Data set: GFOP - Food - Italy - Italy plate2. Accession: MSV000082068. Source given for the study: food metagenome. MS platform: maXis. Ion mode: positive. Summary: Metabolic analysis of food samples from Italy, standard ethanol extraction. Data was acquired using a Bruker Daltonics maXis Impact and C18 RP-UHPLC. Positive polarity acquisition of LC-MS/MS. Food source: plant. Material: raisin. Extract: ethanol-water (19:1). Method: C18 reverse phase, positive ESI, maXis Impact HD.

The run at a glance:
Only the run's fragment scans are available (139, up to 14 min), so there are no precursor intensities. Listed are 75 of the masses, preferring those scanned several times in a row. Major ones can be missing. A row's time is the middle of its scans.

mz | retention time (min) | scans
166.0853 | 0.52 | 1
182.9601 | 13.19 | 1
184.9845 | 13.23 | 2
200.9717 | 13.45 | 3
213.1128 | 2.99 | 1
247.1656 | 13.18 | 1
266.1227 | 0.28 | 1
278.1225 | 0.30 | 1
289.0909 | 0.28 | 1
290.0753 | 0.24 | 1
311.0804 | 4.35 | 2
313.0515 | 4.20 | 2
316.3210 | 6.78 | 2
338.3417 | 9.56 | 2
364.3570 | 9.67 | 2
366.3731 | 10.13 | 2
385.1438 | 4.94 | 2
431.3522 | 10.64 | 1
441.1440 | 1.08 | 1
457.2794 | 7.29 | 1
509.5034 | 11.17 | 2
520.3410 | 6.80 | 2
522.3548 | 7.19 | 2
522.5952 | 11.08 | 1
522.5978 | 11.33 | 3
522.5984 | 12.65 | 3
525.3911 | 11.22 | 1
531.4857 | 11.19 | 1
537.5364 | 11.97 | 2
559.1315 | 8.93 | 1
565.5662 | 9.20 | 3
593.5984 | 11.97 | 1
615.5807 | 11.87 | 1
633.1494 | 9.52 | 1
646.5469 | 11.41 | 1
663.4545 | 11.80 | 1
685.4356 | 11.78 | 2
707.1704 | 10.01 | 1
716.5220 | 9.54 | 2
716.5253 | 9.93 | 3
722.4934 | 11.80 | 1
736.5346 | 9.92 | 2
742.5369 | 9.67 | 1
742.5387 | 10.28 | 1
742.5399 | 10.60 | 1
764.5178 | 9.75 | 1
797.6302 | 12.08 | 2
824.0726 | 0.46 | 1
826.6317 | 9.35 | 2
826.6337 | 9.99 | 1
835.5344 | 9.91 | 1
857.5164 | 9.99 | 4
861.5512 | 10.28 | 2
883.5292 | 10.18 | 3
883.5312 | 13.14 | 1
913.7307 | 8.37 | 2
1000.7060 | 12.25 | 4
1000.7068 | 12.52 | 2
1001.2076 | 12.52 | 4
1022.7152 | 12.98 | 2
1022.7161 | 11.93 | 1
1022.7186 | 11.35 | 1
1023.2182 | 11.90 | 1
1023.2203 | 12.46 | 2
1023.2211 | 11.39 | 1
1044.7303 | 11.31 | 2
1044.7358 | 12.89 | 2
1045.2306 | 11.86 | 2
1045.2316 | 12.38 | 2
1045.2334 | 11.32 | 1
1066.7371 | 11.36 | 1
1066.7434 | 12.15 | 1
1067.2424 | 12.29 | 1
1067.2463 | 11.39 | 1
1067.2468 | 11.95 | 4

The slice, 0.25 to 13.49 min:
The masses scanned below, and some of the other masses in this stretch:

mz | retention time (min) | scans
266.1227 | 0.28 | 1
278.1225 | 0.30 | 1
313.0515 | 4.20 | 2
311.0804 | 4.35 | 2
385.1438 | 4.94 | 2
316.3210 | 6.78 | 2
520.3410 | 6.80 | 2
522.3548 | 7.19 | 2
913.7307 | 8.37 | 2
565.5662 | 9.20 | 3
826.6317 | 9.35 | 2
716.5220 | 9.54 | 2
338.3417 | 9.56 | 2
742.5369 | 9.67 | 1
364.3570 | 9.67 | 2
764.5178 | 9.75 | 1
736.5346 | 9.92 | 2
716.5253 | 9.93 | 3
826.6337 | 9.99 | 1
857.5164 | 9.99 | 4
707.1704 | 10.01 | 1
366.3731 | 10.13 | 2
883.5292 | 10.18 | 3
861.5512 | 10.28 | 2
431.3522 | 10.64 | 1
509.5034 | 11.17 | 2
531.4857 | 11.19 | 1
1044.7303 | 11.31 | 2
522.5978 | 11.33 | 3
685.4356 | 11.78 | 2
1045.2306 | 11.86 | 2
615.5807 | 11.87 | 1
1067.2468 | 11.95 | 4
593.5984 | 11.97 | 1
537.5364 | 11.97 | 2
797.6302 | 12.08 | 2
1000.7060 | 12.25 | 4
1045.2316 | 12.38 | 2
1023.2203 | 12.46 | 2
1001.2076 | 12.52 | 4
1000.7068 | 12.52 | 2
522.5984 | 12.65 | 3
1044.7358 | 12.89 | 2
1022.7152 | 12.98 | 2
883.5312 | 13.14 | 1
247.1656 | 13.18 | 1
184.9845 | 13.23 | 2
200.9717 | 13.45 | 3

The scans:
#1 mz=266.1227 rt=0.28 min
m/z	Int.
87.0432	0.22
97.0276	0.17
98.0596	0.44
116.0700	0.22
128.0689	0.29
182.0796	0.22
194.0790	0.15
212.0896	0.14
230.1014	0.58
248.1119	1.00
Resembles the [M+H]+ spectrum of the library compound (O=CC(NCC(O)C(O)CO)C(O)C(O)C(O)CO, m/z 284.1340); the precursor differs by -H2O. Ion formula C10H20NO7+. The link is tentative.
Peak formulas, by exact mass: m/z 87.0432 C4H7O2+; m/z 97.0276 C5H5O2+; m/z 98.0596 C5H8NO+; m/z 116.0700 C5H10NO2+; m/z 230.1014 C10H16NO5+ loss of 2 H2O; m/z 248.1119 C10H18NO6+ loss of H2O

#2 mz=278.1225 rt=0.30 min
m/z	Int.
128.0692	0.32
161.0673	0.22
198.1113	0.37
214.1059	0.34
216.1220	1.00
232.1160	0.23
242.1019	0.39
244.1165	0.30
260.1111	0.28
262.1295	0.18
C11H20NO7+; most likely C11H19NO7 as [M+H]+. No structure assigned. Estimated probability 0.94. Class: Carboxylic acids and derivatives.
Chance of each structure for C11H19NO7 [M+H]+: O=C(CN1CCCC1C(=O)O)C(O)C(O)C(O)CO, p=0.25; O=C(O)C1CCCN1CC1(O)OCC(O)C(O)C1O, p=0.12; N-(1-Deoxy-1-fructosyl)proline, O=C(O)C1CCCN1CC1(O)OC(CO)C(O)C1O, p=0.07; O=C(O)C1CCCN1C1C(O)OC(CO)C(O)C1O, p=0.05; something else, p=0.51
Peak formulas, by exact mass: m/z 198.1113 C10H16NO3+ loss of CH4O4; m/z 214.1059 C10H16NO4+ loss of CH2O2 + H2O; m/z 216.1220 C10H18NO4+ loss of CH2O3; m/z 242.1019 C11H16NO5+ loss of 2 H2O; m/z 260.1111 C11H18NO6+ loss of H2O

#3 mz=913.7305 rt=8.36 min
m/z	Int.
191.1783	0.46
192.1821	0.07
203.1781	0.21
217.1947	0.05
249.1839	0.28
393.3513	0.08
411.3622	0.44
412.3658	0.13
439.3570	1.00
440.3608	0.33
Composition C60H97O6+; not identified further. Estimated probability 0.96.
Peak formulas, by exact mass: m/z 191.1783 C14H23+; m/z 203.1781 C15H23+; m/z 217.1947 C16H25+; m/z 249.1839 C16H25O2+; m/z 393.3513 C29H45+; m/z 411.3622 C29H47O+; m/z 439.3570 C30H47O2+

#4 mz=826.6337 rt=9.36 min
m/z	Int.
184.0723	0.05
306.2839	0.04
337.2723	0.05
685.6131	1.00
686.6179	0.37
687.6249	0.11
Composition C47H89NO8P+; not identified further. Estimated probability 1.00. Class: Glycerophospholipids.
Peak formulas, by exact mass: m/z 184.0723 C5H15NO4P+; m/z 337.2723 C21H37O3+; m/z 685.6131 C45H81O4+; m/z 687.6249 C45H83O4+

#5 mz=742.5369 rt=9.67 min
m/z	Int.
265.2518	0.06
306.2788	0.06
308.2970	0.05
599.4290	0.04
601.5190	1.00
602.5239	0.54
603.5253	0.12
PE 36:3, C41H76NO8P, [M+H]+; phosphatidylethanolamine by its class-specific fragments.
Peak formulas, by exact mass: m/z 265.2518 C18H33O+; m/z 306.2788 C20H36NO+; m/z 601.5190 C39H69O4+; m/z 602.5239 C35H73NO4P+

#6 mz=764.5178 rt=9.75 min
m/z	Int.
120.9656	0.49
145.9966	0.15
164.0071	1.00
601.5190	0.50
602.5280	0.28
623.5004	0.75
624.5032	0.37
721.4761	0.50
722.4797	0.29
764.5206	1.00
Appears at about the same time as scan 5, and the two masses fit one molecule, C41H76NO8P, as [M+H]+ there and [M+Na]+ here. The ion is then C41H76NNaO8P+.
Peak formulas, by exact mass: m/z 145.9966 C2H6NNaO3P+; m/z 164.0071 C6H5NaO4+•; m/z 623.5004 C39H68NaO4+; m/z 721.4761 C39H71NaO8P+ loss of C2H5N; m/z 764.5206 C41H76NNaO8P+ precursor

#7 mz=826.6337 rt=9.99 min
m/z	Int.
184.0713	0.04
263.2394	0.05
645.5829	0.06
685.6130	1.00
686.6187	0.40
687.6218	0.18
Fragments are those of a phosphatidylethanolamine. Mass fits PE 42:3, C47H88NO8P, as [M+H]+.
Peak formulas, by exact mass: m/z 645.5829 C42H77O4+; m/z 685.6130 C45H81O4+

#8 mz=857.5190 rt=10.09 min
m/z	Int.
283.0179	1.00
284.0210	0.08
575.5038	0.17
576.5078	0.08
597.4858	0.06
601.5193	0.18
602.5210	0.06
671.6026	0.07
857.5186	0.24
C43H79NaO13P+; most likely C43H79O13P as [M+Na]+. No structure assigned. Estimated probability 0.98. Class: Glycerophospholipids.
Peak formulas, by exact mass: m/z 283.0179 C6H13NaO9P+; m/z 857.5186 C43H79NaO13P+ precursor

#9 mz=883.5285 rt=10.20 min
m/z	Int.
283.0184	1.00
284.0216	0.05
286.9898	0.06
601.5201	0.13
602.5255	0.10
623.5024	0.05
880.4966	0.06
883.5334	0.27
C45H81NaO13P+; most likely C45H81O13P as [M+Na]+. No structure assigned. Estimated probability 0.94. Class: Glycerophospholipids.
Peak formulas, by exact mass: m/z 283.0184 C6H13NaO9P+; m/z 883.5334 C45H81NaO13P+ precursor

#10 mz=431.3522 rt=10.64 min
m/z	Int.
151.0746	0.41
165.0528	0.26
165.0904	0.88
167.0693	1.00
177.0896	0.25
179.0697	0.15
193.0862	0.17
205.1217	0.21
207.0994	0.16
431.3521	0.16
Ion formula probably C28H47O3+. Estimated probability 0.72.
Peak formulas, by exact mass: m/z 151.0746 C9H11O2+; m/z 165.0904 C10H13O2+; m/z 167.0693 C9H11O3+; m/z 179.0697 C10H11O3+; m/z 193.0862 C11H13O3+; m/z 205.1217 C13H17O2+; m/z 431.3521 C28H47O3+ precursor

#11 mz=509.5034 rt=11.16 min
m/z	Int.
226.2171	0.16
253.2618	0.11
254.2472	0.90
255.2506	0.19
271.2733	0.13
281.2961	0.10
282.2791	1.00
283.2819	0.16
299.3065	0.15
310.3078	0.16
[M+H]+ of C32H64N2O2; a weak lead is N-[2-(tetradecanoylamino)ethyl]hexadecanamide, CCCCCCCCCCCCCCCC(=O)NCCNC(=O)CCCCCCCCCCCCC or something close to it. Estimated probability 0.50. Class: Fatty Acyls.
Peak formulas, by exact mass: m/z 226.2171 C14H28NO+; m/z 254.2472 C16H32NO+; m/z 271.2733 C16H35N2O+; m/z 281.2961 C18H37N2+; m/z 282.2791 C18H36NO+; m/z 299.3065 C18H39N2O+

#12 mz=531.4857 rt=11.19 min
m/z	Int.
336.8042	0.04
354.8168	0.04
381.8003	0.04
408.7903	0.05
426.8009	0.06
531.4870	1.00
Comes out with scan 11, and together they fit one molecule, C32H64N2O2, as [M+H]+ there and [M+Na]+ here. So this ion is probably C32H64N2NaO2+.

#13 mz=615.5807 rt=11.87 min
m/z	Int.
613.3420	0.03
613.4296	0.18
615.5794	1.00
Composition C38H76N2NaO2+; not identified further. This ion alone may not settle the call.

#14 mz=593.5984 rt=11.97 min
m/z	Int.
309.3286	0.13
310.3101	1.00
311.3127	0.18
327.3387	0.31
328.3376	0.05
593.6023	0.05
Likely CCCCCCCCCCCCCCCCCC(=O)NCCNC(=O)CCCCCCCCCCCCCCCCC or a close isomer (C38H76N2O2, [M+H]+). Estimated probability 0.75. Class: Fatty Acyls.
Peak formulas, by exact mass: m/z 310.3101 C20H40NO+; m/z 327.3387 C20H43N2O+; m/z 593.6023 C38H77N2O2+ precursor

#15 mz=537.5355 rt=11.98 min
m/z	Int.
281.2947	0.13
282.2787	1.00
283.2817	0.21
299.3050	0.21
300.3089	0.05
[M+H]+ of C34H68N2O2; a weak lead is N-[2-(hexadecanoylamino)ethyl]hexadecanamide, CCCCCCCCCCCCCCCC(=O)NCCNC(=O)CCCCCCCCCCCCCCC or something close to it. Estimated probability 0.68. Class: Fatty Acyls.
Peak formulas, by exact mass: m/z 281.2947 C18H37N2+; m/z 282.2787 C18H36NO+; m/z 299.3050 C18H39N2O+

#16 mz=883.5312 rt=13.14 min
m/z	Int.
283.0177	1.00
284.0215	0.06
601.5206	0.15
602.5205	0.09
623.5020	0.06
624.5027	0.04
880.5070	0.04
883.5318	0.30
C45H81NaO13P+; most likely C45H81O13P as [M+Na]+. No structure assigned. Estimated probability 0.94. Class: Glycerophospholipids.
Peak formulas, by exact mass: m/z 283.0177 C6H13NaO9P+; m/z 601.5206 C39H69O4+; m/z 883.5318 C45H81NaO13P+ precursor

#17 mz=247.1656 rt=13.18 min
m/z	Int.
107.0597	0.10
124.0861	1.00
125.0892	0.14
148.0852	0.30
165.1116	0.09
Ion formula probably C12H19N6+. Estimated probability 0.74.
Peak formulas, by exact mass: m/z 107.0597 C6H7N2+; m/z 124.0861 C6H10N3+

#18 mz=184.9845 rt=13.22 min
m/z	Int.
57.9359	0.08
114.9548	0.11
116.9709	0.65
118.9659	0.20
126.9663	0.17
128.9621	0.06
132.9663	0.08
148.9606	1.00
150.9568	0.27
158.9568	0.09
Reads as inorganic or metal-containing ion. Estimated probability 0.80.

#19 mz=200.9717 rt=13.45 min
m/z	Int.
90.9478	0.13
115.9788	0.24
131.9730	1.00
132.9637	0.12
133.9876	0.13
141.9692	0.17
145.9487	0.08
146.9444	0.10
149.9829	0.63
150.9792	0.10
Reads as inorganic or metal-containing ion. Estimated probability 0.80.

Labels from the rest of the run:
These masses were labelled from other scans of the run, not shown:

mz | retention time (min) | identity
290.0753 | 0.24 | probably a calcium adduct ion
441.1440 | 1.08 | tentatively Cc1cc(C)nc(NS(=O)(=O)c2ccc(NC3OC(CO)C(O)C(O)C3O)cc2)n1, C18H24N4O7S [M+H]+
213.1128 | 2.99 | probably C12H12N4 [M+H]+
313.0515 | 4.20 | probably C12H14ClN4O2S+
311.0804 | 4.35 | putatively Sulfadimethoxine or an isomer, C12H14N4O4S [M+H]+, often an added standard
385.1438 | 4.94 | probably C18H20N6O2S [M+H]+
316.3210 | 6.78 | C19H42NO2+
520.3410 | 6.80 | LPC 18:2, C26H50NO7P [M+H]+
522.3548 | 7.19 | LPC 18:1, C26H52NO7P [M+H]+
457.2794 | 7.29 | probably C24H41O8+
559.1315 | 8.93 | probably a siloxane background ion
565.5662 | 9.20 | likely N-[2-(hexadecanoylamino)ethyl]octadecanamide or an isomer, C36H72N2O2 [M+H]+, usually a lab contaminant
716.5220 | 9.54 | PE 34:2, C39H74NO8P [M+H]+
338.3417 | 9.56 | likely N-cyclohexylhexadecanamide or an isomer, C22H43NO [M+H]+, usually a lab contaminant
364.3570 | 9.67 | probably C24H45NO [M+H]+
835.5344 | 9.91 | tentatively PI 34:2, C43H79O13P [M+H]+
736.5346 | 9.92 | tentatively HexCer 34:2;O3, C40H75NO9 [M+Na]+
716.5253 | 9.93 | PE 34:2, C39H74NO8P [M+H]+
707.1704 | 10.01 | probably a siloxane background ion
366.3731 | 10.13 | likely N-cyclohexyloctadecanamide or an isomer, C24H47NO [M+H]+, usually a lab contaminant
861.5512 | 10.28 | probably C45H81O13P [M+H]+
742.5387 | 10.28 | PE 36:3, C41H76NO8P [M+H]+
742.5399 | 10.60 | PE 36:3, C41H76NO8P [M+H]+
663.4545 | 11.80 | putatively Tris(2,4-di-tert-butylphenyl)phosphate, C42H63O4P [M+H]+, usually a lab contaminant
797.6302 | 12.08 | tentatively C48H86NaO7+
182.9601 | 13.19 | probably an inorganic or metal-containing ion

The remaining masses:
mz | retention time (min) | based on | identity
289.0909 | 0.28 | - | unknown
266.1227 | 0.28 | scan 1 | C10H20NO7+
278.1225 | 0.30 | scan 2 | probably C11H19NO7 [M+H]+
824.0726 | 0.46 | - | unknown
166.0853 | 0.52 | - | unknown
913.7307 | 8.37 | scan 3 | C60H97O6+
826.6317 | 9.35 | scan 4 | C47H89NO8P+
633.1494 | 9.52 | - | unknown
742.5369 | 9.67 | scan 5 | PE 36:3, C41H76NO8P [M+H]+
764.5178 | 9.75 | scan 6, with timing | probably [M+Na]+ of the molecule that gives 742.5369 (PE 36:3)
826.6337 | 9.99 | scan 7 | PE 42:3, C47H88NO8P [M+H]+
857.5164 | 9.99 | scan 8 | probably C43H79O13P [M+Na]+
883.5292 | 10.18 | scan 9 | probably C45H81O13P [M+Na]+
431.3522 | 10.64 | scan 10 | tentatively C28H47O3+
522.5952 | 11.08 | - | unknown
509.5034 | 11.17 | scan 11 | tentatively N-[2-(tetradecanoylamino)ethyl]hexadecanamide or an isomer, C32H64N2O2 [M+H]+, usually a lab contaminant
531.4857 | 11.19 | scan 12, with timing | probably [M+Na]+ of the molecule that gives 509.5034 (C32H64N2O2), usually a lab contaminant
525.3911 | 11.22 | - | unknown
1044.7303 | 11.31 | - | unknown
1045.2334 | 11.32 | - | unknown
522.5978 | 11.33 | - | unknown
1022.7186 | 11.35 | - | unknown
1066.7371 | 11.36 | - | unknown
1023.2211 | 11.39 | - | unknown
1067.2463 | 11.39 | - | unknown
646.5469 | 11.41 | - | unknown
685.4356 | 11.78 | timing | probably [M+Na]+ of the molecule that gives 663.4545 (putatively Tris(2,4-di-tert-butylphenyl)phosphate), usually a lab contaminant
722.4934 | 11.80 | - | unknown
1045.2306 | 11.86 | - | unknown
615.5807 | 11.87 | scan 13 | probably C38H76N2NaO2+
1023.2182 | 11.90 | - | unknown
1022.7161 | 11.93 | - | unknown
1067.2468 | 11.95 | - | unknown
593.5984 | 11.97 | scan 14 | likely CCCCCCCCCCCCCCCCCC(=O)NCCNC(=O)CCCCCCCCCCCCCCCCC or an isomer, C38H76N2O2 [M+H]+, usually a lab contaminant
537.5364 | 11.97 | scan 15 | tentatively N-[2-(hexadecanoylamino)ethyl]hexadecanamide or an isomer, C34H68N2O2 [M+H]+, usually a lab contaminant
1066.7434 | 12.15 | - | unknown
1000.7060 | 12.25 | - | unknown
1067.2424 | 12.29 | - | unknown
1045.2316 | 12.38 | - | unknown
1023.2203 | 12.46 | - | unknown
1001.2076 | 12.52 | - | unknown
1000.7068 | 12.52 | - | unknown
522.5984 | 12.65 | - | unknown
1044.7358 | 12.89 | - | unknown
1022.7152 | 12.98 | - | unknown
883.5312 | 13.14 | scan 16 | probably C45H81O13P [M+Na]+
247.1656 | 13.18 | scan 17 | tentatively C12H19N6+
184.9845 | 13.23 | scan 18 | probably an inorganic or metal-containing ion
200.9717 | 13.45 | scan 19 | probably an inorganic or metal-containing ion

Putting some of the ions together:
- At 9.67 min, 2 masses probably come from one molecule, PE 36:3 (C41H76NO8P): 742.5369 [M+H]+ and 764.5178 [M+Na]+.
- At 11.17 min, 2 masses probably come from one molecule, tentatively N-[2-(tetradecanoylamino)ethyl]hexadecanamide or an isomer (C32H64N2O2), usually a lab contaminant: 509.5034 [M+H]+ and 531.4857 [M+Na]+.
- At 11.80 min, 2 masses probably come from one molecule, putatively Tris(2,4-di-tert-butylphenyl)phosphate (C42H63O4P), usually a lab contaminant: 663.4545 [M+H]+ and 685.4356 [M+Na]+.